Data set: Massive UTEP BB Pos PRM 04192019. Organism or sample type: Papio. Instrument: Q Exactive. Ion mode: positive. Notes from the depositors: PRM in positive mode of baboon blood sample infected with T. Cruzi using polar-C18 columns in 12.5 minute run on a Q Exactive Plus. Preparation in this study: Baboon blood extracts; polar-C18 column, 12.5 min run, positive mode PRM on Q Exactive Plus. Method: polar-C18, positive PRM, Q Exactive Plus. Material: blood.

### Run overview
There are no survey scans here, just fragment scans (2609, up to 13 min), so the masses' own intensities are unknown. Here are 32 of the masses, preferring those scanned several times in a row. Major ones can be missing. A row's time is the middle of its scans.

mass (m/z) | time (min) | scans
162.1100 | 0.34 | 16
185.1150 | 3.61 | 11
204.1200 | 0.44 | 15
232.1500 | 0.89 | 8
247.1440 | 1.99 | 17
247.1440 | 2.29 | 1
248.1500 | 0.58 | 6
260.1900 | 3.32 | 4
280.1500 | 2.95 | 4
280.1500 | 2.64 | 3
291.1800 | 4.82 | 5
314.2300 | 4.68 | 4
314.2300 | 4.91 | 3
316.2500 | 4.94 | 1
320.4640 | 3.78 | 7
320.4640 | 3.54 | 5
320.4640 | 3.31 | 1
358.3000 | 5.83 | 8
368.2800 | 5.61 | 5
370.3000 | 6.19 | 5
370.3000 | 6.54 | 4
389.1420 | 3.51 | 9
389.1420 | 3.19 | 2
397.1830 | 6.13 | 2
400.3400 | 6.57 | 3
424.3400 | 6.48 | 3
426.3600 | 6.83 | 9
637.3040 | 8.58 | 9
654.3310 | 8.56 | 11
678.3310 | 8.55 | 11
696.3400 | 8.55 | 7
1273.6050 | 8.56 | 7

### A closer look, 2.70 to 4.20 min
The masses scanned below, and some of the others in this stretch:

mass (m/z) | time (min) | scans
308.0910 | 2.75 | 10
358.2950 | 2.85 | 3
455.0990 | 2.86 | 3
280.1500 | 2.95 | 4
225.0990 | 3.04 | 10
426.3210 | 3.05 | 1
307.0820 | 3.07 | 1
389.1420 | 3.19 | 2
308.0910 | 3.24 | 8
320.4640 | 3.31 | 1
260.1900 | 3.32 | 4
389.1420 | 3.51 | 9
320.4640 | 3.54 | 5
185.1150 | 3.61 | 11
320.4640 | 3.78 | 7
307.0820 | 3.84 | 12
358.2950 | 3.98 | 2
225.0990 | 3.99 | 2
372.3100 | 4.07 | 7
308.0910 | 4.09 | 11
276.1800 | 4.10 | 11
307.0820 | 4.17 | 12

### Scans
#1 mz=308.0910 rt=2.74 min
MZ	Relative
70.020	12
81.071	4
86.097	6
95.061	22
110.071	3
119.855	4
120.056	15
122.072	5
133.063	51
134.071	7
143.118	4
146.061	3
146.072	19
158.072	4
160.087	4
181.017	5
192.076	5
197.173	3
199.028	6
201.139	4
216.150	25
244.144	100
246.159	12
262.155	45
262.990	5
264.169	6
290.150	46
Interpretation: Low-mass fragments fit 95.061 C5H7N2+, 86.097 C5H12N+. No confident formula. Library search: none.

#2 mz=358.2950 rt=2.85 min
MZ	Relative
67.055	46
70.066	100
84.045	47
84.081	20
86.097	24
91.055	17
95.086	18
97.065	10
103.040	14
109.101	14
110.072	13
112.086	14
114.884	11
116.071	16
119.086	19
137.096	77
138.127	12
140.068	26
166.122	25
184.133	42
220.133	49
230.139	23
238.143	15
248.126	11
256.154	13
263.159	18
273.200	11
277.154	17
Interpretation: Tentative composition C20H40NO4+. (p = 0.76).
Assigned peaks:
  230.139 C11H20NO4+
  184.133 C10H18NO2+
  166.122 C10H16NO+
  138.127 C9H16N+
  137.096 C9H13O+
  119.086 C9H11+
  116.071 C5H10NO2+
  109.101 C8H13+
  103.040 C4H7O3+
  97.065 C6H9O+
  95.086 C7H11+
  91.055 C7H7+
  86.097 C5H12N+
  84.081 C5H10N+
  84.045 C4H6NO+
  70.066 C4H8N+
  67.055 C5H7+

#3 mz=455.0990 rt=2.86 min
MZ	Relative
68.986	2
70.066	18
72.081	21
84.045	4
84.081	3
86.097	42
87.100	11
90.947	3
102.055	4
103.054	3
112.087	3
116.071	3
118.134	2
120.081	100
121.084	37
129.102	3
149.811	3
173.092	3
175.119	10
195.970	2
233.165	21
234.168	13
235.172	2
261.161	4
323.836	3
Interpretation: Low-mass fragments fit 120.081 C8H10N+, 86.097 C5H12N+, 72.081 C4H10N+, 70.066 C4H8N+. Often a marker: 120.081 (phenylalanine immonium), 86.097 (leucine or isoleucine immonium), 70.066 (proline immonium); isomers are possible. No confident formula. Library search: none.

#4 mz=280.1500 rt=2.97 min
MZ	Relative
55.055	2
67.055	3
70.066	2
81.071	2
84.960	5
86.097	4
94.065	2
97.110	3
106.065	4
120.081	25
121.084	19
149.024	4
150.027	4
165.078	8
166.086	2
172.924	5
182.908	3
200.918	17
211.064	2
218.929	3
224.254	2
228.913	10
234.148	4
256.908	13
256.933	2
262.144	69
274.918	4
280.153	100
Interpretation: Likely inorganic or metal-containing ion. This scan alone may not settle the call. (p = 0.78)

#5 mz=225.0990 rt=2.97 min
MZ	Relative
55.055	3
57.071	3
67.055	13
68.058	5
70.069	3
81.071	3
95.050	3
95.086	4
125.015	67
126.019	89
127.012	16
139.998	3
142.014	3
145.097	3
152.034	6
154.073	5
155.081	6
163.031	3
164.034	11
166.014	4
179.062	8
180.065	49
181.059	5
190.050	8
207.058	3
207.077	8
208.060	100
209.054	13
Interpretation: Low-mass fragments fit 126.019 C5H4NO3+, 67.055 C5H7+. No confident formula. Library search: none.

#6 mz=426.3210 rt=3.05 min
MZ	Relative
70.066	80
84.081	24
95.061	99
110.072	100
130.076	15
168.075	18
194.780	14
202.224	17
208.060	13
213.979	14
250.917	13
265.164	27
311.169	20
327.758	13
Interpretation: Low-mass fragments fit 95.061 C5H7N2+, 84.081 C5H10N+, 70.066 C4H8N+. Often a marker: 84.081 (lysine or pipecolate immonium), 70.066 (proline immonium); isomers are possible. No confident formula. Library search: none.

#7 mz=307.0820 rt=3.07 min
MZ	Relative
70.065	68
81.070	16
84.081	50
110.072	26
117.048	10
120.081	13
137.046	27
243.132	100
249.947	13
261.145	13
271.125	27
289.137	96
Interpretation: Low-mass fragments fit 84.081 C5H10N+, 81.070 C6H9+, 70.065 C4H8N+. Often a marker: 84.081 (lysine or pipecolate immonium), 70.065 (proline immonium); isomers are possible. No confident formula. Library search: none.

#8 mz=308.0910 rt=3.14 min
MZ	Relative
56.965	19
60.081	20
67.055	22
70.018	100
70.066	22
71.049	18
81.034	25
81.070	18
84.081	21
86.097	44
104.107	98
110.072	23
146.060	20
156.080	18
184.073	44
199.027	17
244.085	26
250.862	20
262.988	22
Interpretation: Low-mass fragments fit 104.107 C5H14NO+, 86.097 C5H12N+, 84.081 C5H10N+, 81.070 C6H9+, 70.066 C4H8N+, 67.055 C5H7+, 60.081 C3H10N+. Often a marker: 104.107 (choline), 84.081 (lysine or pipecolate immonium), 70.066 (proline immonium); isomers are possible. No confident formula. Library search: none.

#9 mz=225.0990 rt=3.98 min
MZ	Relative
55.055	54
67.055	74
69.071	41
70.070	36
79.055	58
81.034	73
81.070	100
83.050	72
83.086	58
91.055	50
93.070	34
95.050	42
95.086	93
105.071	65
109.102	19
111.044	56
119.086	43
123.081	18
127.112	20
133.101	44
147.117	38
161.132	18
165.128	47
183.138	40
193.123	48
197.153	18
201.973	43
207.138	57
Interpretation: Low-mass fragments fit 119.086 C9H11+, 109.102 C8H13+, 105.071 C8H9+, 95.086 C7H11+, 93.070 C7H9+, 91.055 C7H7+, 83.086 C6H11+, 81.070 C6H9+, 79.055 C6H7+, 69.071 C5H9+, 67.055 C5H7+, 55.055 C4H7+. Often a marker: 91.055 (benzyl or tropylium); isomers are possible. Ranked ion formulas (unconfirmed): C9H13N4O3+, score 0.16. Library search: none.

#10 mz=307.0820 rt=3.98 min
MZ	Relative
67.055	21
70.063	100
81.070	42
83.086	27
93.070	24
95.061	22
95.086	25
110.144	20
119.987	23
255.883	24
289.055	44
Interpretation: Tentative composition C15H15O7+. This scan alone may not settle the call.

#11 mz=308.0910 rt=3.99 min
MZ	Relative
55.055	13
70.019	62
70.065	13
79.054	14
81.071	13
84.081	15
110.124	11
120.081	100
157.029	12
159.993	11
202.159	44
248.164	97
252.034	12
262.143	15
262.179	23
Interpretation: Low-mass fragments fit 84.081 C5H10N+, 81.071 C6H9+, 79.054 C6H7+, 70.065 C4H8N+, 55.055 C4H7+. Often a marker: 84.081 (lysine or pipecolate immonium); isomers are possible. No confident formula. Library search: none.

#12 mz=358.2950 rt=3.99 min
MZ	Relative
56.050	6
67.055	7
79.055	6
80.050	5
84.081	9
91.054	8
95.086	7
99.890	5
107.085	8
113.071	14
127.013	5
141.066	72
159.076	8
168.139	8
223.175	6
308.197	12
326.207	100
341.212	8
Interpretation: Tentative composition C20H40NO4+. This scan alone may not settle the call.

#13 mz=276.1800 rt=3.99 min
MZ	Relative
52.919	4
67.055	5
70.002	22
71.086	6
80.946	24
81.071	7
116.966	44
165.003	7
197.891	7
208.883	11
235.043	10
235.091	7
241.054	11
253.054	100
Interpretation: Low-mass fragments fit 81.071 C6H9+, 71.086 C5H11+. No confident formula. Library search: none.

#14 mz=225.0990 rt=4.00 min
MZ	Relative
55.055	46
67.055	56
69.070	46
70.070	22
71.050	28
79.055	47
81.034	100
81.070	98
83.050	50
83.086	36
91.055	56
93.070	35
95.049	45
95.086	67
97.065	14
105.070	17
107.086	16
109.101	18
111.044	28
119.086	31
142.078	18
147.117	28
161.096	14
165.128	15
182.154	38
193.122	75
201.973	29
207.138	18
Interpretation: Low-mass fragments fit 119.086 C9H11+, 109.101 C8H13+, 107.086 C8H11+, 105.070 C8H9+, 95.086 C7H11+, 93.070 C7H9+, 91.055 C7H7+, 83.086 C6H11+, 81.070 C6H9+, 79.055 C6H7+, 69.070 C5H9+, 67.055 C5H7+, 55.055 C4H7+. Often a marker: 91.055 (benzyl or tropylium); isomers are possible. No confident formula. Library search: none.

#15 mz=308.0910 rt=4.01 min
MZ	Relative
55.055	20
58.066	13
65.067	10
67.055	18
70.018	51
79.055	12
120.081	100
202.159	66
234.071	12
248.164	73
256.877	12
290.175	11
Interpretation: Low-mass fragments fit 79.055 C6H7+, 67.055 C5H7+, 58.066 C3H8N+, 55.055 C4H7+. No confident formula. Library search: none.

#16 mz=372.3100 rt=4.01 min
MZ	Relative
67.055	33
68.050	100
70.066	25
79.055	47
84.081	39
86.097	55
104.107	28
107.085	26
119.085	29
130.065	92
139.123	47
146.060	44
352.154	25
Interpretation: Tentative composition C21H42NO4+. This scan alone may not settle the call. (p = 0.87).
Assigned peaks:
  130.065 C9H8N+
  119.085 C9H11+
  107.085 C8H11+
  104.107 C5H14NO+
  86.097 C5H12N+
  84.081 C5H10N+
  79.055 C6H7+
  70.066 C4H8N+
  68.050 C4H6N+
  67.055 C5H7+

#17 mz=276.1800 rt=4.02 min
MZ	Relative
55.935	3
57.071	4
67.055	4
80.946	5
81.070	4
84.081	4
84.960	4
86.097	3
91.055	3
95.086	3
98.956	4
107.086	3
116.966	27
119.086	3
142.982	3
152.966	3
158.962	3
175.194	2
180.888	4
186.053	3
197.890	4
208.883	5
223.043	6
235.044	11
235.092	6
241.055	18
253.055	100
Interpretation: Tentative composition C13H26NO5+. This spectrum alone may not be enough to confirm it. Some main peaks are unassigned, so the spectrum may be mixed.

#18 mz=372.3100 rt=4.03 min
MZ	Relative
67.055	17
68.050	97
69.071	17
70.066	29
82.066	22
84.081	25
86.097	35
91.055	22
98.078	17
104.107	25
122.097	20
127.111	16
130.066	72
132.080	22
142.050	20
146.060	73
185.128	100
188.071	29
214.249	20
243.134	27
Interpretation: Tentative composition C21H42NO4+. This scan alone may not settle the call. (p = 0.80).
Assigned peaks:
  142.050 C6H8NO3+
  132.080 C9H10N+
  130.066 C9H8N+
  127.111 C8H15O+
  122.097 C8H12N+
  104.107 C5H14NO+
  91.055 C7H7+
  86.097 C5H12N+
  84.081 C5H10N+
  82.066 C5H8N+
  70.066 C4H8N+
  69.071 C5H9+
  68.050 C4H6N+
  67.055 C5H7+

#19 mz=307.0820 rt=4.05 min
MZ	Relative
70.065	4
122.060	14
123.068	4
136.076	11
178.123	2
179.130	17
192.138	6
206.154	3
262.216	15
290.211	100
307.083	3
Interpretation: Tentative composition C15H15O7+. This scan alone may not settle the call.

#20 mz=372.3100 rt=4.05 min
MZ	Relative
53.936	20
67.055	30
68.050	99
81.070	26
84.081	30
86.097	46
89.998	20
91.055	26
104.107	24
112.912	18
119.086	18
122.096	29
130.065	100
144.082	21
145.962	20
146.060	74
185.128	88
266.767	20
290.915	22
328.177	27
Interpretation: Tentative composition C21H42NO4+. This scan alone may not settle the call. (p = 0.81).
Assigned peaks:
  144.082 C10H10N+
  130.065 C9H8N+
  122.096 C8H12N+
  119.086 C9H11+
  104.107 C5H14NO+
  91.055 C7H7+
  86.097 C5H12N+
  84.081 C5H10N+
  81.070 C6H9+
  68.050 C4H6N+
  67.055 C5H7+

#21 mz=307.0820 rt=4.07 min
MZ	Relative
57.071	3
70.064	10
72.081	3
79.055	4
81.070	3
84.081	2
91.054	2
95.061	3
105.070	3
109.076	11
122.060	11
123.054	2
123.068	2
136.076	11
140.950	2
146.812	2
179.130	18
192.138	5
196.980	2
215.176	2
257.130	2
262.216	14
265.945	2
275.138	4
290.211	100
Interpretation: Tentative composition C15H15O7+. This scan alone may not settle the call.

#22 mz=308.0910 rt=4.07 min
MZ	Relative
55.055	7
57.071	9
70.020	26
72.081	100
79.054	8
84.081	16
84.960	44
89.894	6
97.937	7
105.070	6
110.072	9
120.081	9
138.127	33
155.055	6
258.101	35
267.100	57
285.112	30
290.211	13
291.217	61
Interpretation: Low-mass fragments fit 120.081 C8H10N+, 105.070 C8H9+, 84.081 C5H10N+, 79.054 C6H7+, 72.081 C4H10N+, 57.071 C4H9+, 55.055 C4H7+. Often a marker: 84.081 (lysine or pipecolate immonium); isomers are possible. No confident formula. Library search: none.

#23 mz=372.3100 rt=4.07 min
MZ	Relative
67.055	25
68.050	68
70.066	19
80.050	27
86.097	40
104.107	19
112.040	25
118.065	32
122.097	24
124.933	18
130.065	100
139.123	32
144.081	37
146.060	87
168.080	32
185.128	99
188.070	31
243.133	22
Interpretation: Tentative composition C21H42NO4+. This scan alone may not settle the call. (p = 0.82).
Assigned peaks:
  144.081 C10H10N+
  130.065 C9H8N+
  122.097 C8H12N+
  118.065 C8H8N+
  112.040 C5H6NO2+
  104.107 C5H14NO+
  86.097 C5H12N+
  80.050 C5H6N+
  70.066 C4H8N+
  68.050 C4H6N+
  67.055 C5H7+

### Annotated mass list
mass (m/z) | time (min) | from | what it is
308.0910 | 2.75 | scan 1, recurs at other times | not assigned (perhaps background, or a peak's tail)
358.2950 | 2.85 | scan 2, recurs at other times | tentatively C20H40NO4+ (perhaps background, or a peak's tail)
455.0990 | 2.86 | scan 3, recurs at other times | not assigned (perhaps background, or a peak's tail)
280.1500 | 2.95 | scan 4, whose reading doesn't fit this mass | not assigned
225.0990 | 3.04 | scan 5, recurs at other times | not assigned (perhaps background, or a peak's tail)
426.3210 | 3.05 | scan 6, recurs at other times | not assigned (perhaps background, or a peak's tail)
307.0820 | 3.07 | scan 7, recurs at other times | not assigned (perhaps background, or a peak's tail)
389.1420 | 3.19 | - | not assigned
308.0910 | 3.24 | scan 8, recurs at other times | not assigned (perhaps background, or a peak's tail)
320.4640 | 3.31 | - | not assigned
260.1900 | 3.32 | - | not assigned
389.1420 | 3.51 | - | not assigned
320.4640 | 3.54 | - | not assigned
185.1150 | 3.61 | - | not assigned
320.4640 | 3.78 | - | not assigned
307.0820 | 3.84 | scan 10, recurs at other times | tentatively C15H15O7+ (perhaps background, or a peak's tail)
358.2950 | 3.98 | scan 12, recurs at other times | tentatively C20H40NO4+ (perhaps background, or a peak's tail)
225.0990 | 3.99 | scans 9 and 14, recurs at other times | not assigned (perhaps background, or a peak's tail)
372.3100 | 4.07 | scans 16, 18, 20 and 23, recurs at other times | tentatively C21H42NO4+ (perhaps background, or a peak's tail)
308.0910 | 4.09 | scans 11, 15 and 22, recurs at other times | not assigned (perhaps background, or a peak's tail)
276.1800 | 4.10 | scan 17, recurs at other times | tentatively C13H26NO5+ (the spectrum may be mixed) (perhaps background, or a peak's tail)
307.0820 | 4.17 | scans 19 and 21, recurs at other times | tentatively C15H15O7+ (perhaps background, or a peak's tail)